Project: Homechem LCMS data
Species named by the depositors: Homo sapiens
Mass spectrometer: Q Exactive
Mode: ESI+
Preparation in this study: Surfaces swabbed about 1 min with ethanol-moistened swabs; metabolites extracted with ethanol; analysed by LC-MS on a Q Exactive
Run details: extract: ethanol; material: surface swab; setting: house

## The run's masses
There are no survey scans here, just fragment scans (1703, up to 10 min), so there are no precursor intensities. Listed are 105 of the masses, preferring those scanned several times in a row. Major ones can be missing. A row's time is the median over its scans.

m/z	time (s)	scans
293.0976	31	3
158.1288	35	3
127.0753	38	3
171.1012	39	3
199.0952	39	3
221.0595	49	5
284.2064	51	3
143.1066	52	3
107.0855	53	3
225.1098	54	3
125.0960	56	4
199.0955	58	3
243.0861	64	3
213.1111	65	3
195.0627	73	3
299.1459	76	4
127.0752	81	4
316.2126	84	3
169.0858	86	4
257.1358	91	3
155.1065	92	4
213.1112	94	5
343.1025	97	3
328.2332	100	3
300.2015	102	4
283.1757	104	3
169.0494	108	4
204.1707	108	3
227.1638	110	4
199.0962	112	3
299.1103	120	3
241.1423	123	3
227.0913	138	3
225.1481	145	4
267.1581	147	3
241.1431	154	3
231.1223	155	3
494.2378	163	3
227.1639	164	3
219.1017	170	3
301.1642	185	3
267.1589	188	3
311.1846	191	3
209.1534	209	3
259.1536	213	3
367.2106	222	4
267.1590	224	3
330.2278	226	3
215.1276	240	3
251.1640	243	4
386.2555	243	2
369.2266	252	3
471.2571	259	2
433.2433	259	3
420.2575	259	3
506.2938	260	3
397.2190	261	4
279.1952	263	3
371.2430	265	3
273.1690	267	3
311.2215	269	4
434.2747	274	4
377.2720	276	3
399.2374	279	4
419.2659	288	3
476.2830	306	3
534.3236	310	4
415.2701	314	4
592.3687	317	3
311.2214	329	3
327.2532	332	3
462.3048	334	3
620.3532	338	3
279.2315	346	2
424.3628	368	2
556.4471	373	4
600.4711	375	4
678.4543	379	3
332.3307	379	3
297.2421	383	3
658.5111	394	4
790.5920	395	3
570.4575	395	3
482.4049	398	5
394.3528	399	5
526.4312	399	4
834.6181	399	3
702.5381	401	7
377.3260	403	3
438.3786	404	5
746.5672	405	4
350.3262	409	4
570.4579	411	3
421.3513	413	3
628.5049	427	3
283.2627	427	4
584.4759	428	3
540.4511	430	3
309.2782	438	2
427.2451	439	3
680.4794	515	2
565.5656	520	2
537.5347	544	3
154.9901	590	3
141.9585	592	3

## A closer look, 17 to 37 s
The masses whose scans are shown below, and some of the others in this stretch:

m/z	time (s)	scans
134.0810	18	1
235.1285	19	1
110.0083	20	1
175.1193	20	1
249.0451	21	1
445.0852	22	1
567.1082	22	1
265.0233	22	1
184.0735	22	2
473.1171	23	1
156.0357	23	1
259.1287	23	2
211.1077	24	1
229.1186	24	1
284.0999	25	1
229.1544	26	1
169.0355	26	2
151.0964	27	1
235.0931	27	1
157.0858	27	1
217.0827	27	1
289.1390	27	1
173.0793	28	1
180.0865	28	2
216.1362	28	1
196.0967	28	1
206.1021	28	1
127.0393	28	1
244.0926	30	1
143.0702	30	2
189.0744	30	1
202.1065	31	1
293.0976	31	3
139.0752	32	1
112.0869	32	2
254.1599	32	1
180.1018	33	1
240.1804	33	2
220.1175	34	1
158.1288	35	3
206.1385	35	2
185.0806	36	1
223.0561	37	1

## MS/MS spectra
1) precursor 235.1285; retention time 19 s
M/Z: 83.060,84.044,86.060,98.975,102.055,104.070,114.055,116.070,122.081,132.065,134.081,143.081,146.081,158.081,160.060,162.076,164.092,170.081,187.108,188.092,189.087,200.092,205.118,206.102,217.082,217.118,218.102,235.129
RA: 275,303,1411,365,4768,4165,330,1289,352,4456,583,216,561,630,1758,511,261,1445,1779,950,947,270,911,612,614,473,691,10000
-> Fragments: 187.108 C8H15N2O3+, 170.081 C8H12NO3+, 160.060 C6H10NO4+, 132.065 C5H10NO3+, 104.070 C4H10NO2+, 102.055 C4H8NO2+. The ion is C9H19N2O5+.

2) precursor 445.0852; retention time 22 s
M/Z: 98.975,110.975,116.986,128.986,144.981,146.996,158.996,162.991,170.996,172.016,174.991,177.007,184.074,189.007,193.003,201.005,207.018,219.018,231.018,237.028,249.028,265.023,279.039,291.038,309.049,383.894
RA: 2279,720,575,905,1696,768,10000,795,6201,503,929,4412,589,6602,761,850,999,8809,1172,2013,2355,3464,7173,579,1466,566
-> Mass differences fit C6H12O6 to 265.023. Tentative formulas, best first: C11H27O14P2+, score 0.10.

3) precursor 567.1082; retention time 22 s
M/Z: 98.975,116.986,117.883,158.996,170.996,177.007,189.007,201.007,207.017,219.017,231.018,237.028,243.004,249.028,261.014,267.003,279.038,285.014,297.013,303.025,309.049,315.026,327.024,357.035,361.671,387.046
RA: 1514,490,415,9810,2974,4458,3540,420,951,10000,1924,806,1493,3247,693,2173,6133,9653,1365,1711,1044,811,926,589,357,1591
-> Mass differences fit C6H12O6 to 387.046, C12H20O10 to 243.004.

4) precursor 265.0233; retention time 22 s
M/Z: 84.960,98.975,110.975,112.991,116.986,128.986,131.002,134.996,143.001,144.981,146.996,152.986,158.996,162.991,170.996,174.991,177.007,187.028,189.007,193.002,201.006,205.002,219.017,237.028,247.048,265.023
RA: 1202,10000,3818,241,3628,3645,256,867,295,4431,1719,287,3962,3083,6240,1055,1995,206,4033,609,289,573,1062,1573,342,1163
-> Likely calcium adduct ion: CaC7H13O8+.

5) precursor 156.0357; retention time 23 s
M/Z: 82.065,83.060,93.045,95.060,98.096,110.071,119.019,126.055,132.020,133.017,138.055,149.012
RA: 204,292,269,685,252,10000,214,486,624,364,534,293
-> Small ions: 95.060 C5H7N2+.

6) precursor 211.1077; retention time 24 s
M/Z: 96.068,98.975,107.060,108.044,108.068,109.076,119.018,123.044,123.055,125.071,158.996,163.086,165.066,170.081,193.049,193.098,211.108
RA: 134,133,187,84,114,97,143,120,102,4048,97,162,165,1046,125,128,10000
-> Assigned product ions: 170.081 C8H12NO3+, 125.071 C6H9N2O+, 107.060 C6H7N2+. The ion is C10H15N2O3+.

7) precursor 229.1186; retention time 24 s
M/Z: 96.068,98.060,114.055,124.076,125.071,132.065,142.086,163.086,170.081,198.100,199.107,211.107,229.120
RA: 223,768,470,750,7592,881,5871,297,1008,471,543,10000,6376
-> Fragment formulas: 211.107 C10H15N2O3+, 142.086 C7H12NO2+, 125.071 C6H9N2O+. Level 4: C10H17N2O4+.

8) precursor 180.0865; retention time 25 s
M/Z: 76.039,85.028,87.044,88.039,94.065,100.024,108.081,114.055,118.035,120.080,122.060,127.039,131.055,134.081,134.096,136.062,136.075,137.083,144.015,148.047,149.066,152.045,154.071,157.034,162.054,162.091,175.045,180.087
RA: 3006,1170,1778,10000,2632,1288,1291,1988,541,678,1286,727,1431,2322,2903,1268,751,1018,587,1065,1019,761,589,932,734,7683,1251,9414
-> Mass differences fit CH2O2 to 134.081. Assigned ions: 134.081 C5H12NO3+, 114.055 C5H8NO2+, 88.039 C3H6NO2+, 76.039 C2H6NO2+. C6H14NO5+; most likely C6H13NO5 as [M+H]+. No structure assigned.

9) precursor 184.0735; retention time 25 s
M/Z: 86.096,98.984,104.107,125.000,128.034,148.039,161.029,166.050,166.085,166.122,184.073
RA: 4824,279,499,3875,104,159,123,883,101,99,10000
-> Assigned ions: 125.000 C2H6O4P+, 104.107 C5H14NO+, 98.984 H4O4P+, 86.096 C5H12N+. [M+H]+, C5H14NO4P, C[N+](C)(C)CCOP(=O)([O-])O, Phosphocholine [level 2]

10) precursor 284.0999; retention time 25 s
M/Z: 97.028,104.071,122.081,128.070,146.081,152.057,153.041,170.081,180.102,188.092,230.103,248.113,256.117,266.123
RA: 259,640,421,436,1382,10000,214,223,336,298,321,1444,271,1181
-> Mass differences fit C5H8O4 to 152.057. Fragment formulas: 152.057 C5H6N5O+, 146.081 C6H12NO3+, 128.070 C6H10NO2+, 104.071 C4H10NO2+. Tentatively Guanosine, Nc1nc2c(ncn2C2OC(CO)C(O)C2O)c(=O)[nH]1 or a related isomer (C10H13N5O5, [M+H]+).
Candidates for C10H13N5O5 [M+H]+, with the chance of each:
- 0.36 Guanosine, Nc1nc2c(ncn2C2OC(CO)C(O)C2O)c(=O)[nH]1
- 0.64 something else

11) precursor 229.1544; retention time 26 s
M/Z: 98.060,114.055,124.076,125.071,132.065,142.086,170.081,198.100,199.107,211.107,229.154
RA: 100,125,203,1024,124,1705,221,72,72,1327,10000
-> Mass differences fit C3H9N to 170.081. Fragments: 170.081 C8H12NO3+, 142.086 C7H12NO2+, 132.065 C5H10NO3+, 125.071 C6H9N2O+, 124.076 C7H10NO+, 114.055 C5H8NO2+. Ion formula probably C11H21N2O3+.

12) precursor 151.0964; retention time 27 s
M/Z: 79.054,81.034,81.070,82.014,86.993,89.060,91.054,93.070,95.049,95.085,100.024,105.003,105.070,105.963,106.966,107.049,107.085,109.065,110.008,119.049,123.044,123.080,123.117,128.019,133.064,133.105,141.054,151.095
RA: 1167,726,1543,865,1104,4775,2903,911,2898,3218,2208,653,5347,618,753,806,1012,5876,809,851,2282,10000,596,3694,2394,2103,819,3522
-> Fragment formulas: 89.060 C4H9O2+, 81.034 C5H5O+, 79.054 C6H7+. Ion formula probably C6H15O4+.

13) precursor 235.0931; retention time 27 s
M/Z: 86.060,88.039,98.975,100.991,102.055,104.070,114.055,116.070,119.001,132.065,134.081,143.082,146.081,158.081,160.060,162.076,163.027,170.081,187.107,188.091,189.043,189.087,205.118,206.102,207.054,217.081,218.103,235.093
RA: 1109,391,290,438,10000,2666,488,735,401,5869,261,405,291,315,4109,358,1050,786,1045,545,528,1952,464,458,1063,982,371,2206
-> Mass differences fit CH2O2 to 189.087, C2H5NO2 to 160.060. Assigned ions: 160.060 C6H10NO4+, 132.065 C5H10NO3+, 104.070 C4H10NO2+, 102.055 C4H8NO2+. [M+H]+ of C8H14N2O6; best candidate, uncertain: Ethylenediaminetriacetic acid, O=C(O)CNCCN(CC(=O)O)CC(=O)O. Class: Carboxylic acids and derivatives.
Candidates for C8H14N2O6 [M+H]+, with the chance of each:
- 0.66 Ethylenediaminetriacetic acid, O=C(O)CNCCN(CC(=O)O)CC(=O)O
- 0.34 something else

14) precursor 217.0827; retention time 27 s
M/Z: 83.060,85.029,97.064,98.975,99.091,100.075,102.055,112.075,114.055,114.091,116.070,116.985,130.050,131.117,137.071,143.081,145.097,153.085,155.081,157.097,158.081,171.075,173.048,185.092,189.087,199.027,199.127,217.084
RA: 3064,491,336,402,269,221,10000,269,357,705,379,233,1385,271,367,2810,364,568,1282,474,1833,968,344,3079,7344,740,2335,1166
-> Elutes with scan 13, and the two masses fit one molecule, C8H14N2O6, as [M+H]+ there and [M+H-H2O]+ here. The ion is then C8H13N2O5+.
Candidates, with the chance of each:
- 0.12 2-[4-(carboxymethyl)-3-oxopiperazin-1-yl]acetic acid, O=C(O)CN1CCN(CC(=O)O)C(=O)C1 as [M+H]+
- 0.06 Ethylenediaminetriacetic acid, O=C(O)CNCCN(CC(=O)O)CC(=O)O as [M+H-H2O]+
- 0.82 something else

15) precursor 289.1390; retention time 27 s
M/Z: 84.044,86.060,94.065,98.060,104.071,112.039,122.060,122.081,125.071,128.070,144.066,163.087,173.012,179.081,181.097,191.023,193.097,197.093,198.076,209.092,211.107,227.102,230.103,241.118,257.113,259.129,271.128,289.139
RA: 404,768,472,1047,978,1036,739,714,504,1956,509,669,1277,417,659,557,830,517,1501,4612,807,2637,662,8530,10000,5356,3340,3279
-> The ion is C12H21N2O6+.

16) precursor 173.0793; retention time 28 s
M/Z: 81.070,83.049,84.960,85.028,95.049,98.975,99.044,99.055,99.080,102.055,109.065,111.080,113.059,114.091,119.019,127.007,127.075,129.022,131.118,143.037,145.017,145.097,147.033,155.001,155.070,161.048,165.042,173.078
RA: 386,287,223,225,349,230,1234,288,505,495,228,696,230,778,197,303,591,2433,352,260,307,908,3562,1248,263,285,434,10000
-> Small ions: 127.075 C7H11O2+, 111.080 C7H11O+, 102.055 C4H8NO2+, 99.080 C6H11O+, 99.044 C5H7O2+.

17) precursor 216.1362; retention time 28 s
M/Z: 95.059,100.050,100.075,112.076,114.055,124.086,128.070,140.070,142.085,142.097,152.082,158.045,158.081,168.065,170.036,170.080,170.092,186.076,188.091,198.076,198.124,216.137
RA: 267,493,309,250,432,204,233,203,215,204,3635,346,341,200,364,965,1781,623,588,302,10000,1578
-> Unknown.

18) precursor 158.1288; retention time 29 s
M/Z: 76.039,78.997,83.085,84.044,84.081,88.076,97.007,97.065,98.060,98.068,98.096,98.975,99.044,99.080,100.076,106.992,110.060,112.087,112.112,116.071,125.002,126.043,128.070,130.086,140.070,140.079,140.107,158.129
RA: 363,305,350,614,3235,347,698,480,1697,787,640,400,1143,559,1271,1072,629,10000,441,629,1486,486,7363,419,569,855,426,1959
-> Mass differences fit C2H6O to 112.087. Assigned product ions: 112.087 C5H10N3+, 100.076 C5H10NO+, 98.060 C5H8NO+, 84.081 C5H10N+. Ion formula probably C7H16N3O+.

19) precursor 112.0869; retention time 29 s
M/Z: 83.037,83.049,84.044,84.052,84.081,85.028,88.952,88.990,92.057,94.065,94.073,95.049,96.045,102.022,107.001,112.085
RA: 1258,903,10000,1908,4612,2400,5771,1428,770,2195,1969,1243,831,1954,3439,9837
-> C5H10N3+; most likely C5H9N3 as [M+H]+. No structure assigned.

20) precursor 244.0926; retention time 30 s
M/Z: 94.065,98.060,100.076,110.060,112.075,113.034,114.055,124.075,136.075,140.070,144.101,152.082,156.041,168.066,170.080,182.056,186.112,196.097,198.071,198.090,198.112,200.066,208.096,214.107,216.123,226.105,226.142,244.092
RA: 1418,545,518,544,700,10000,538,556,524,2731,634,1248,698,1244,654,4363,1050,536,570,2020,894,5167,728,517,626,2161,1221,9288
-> Ion formula probably C9H14N3O5+. This scan alone may not settle the call.

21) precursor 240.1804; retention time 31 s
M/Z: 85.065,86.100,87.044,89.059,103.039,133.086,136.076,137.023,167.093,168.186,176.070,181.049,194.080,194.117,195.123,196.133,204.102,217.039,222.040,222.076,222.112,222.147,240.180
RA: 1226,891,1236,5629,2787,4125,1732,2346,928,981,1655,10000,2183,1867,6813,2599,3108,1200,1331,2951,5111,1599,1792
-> Mass differences fit C2H7N to 195.123. The ion is C10H26NO5+. This scan alone may not settle the call.

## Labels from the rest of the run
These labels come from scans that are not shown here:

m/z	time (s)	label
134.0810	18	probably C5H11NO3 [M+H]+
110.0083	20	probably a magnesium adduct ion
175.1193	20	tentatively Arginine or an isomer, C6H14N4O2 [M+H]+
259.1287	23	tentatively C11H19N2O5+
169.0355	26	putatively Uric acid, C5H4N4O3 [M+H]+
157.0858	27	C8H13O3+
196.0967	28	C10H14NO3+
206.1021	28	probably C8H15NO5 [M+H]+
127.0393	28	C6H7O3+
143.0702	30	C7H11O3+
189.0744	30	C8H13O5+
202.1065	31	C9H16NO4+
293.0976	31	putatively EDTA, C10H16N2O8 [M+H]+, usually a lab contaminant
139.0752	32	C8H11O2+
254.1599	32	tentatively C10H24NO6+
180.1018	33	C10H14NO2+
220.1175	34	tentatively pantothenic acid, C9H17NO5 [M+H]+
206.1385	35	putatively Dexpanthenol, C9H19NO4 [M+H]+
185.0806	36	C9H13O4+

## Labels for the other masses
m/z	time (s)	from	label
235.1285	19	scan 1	C9H19N2O5+
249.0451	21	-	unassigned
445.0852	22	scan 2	unassigned
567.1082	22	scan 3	unassigned
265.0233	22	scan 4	probably a calcium adduct ion
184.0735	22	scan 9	putatively Phosphocholine, C5H14NO4P [M+H]+
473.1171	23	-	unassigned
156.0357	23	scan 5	unassigned
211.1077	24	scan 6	C10H15N2O3+
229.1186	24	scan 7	C10H17N2O4+
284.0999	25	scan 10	tentatively Guanosine or an isomer, C10H13N5O5 [M+H]+
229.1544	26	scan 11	tentatively C11H21N2O3+
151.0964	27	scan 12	tentatively C6H15O4+
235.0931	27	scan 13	tentatively Ethylenediaminetriacetic acid, C8H14N2O6 [M+H]+
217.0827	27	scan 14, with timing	probably [M+H-H2O]+ of the molecule that gives 235.0931 (tentatively Ethylenediaminetriacetic acid)
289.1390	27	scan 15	C12H21N2O6+
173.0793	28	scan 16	unassigned
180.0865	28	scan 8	probably C6H13NO5 [M+H]+
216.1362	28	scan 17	unassigned
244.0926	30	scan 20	tentatively C9H14N3O5+
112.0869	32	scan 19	probably C5H9N3 [M+H]+
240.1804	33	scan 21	probably C10H26NO5+
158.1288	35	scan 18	tentatively C7H16N3O+
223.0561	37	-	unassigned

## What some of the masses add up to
- At 27 s, 2 masses probably come from one molecule, tentatively Ethylenediaminetriacetic acid (C8H14N2O6): 235.0931 [M+H]+ and 217.0827 [M+H-H2O]+.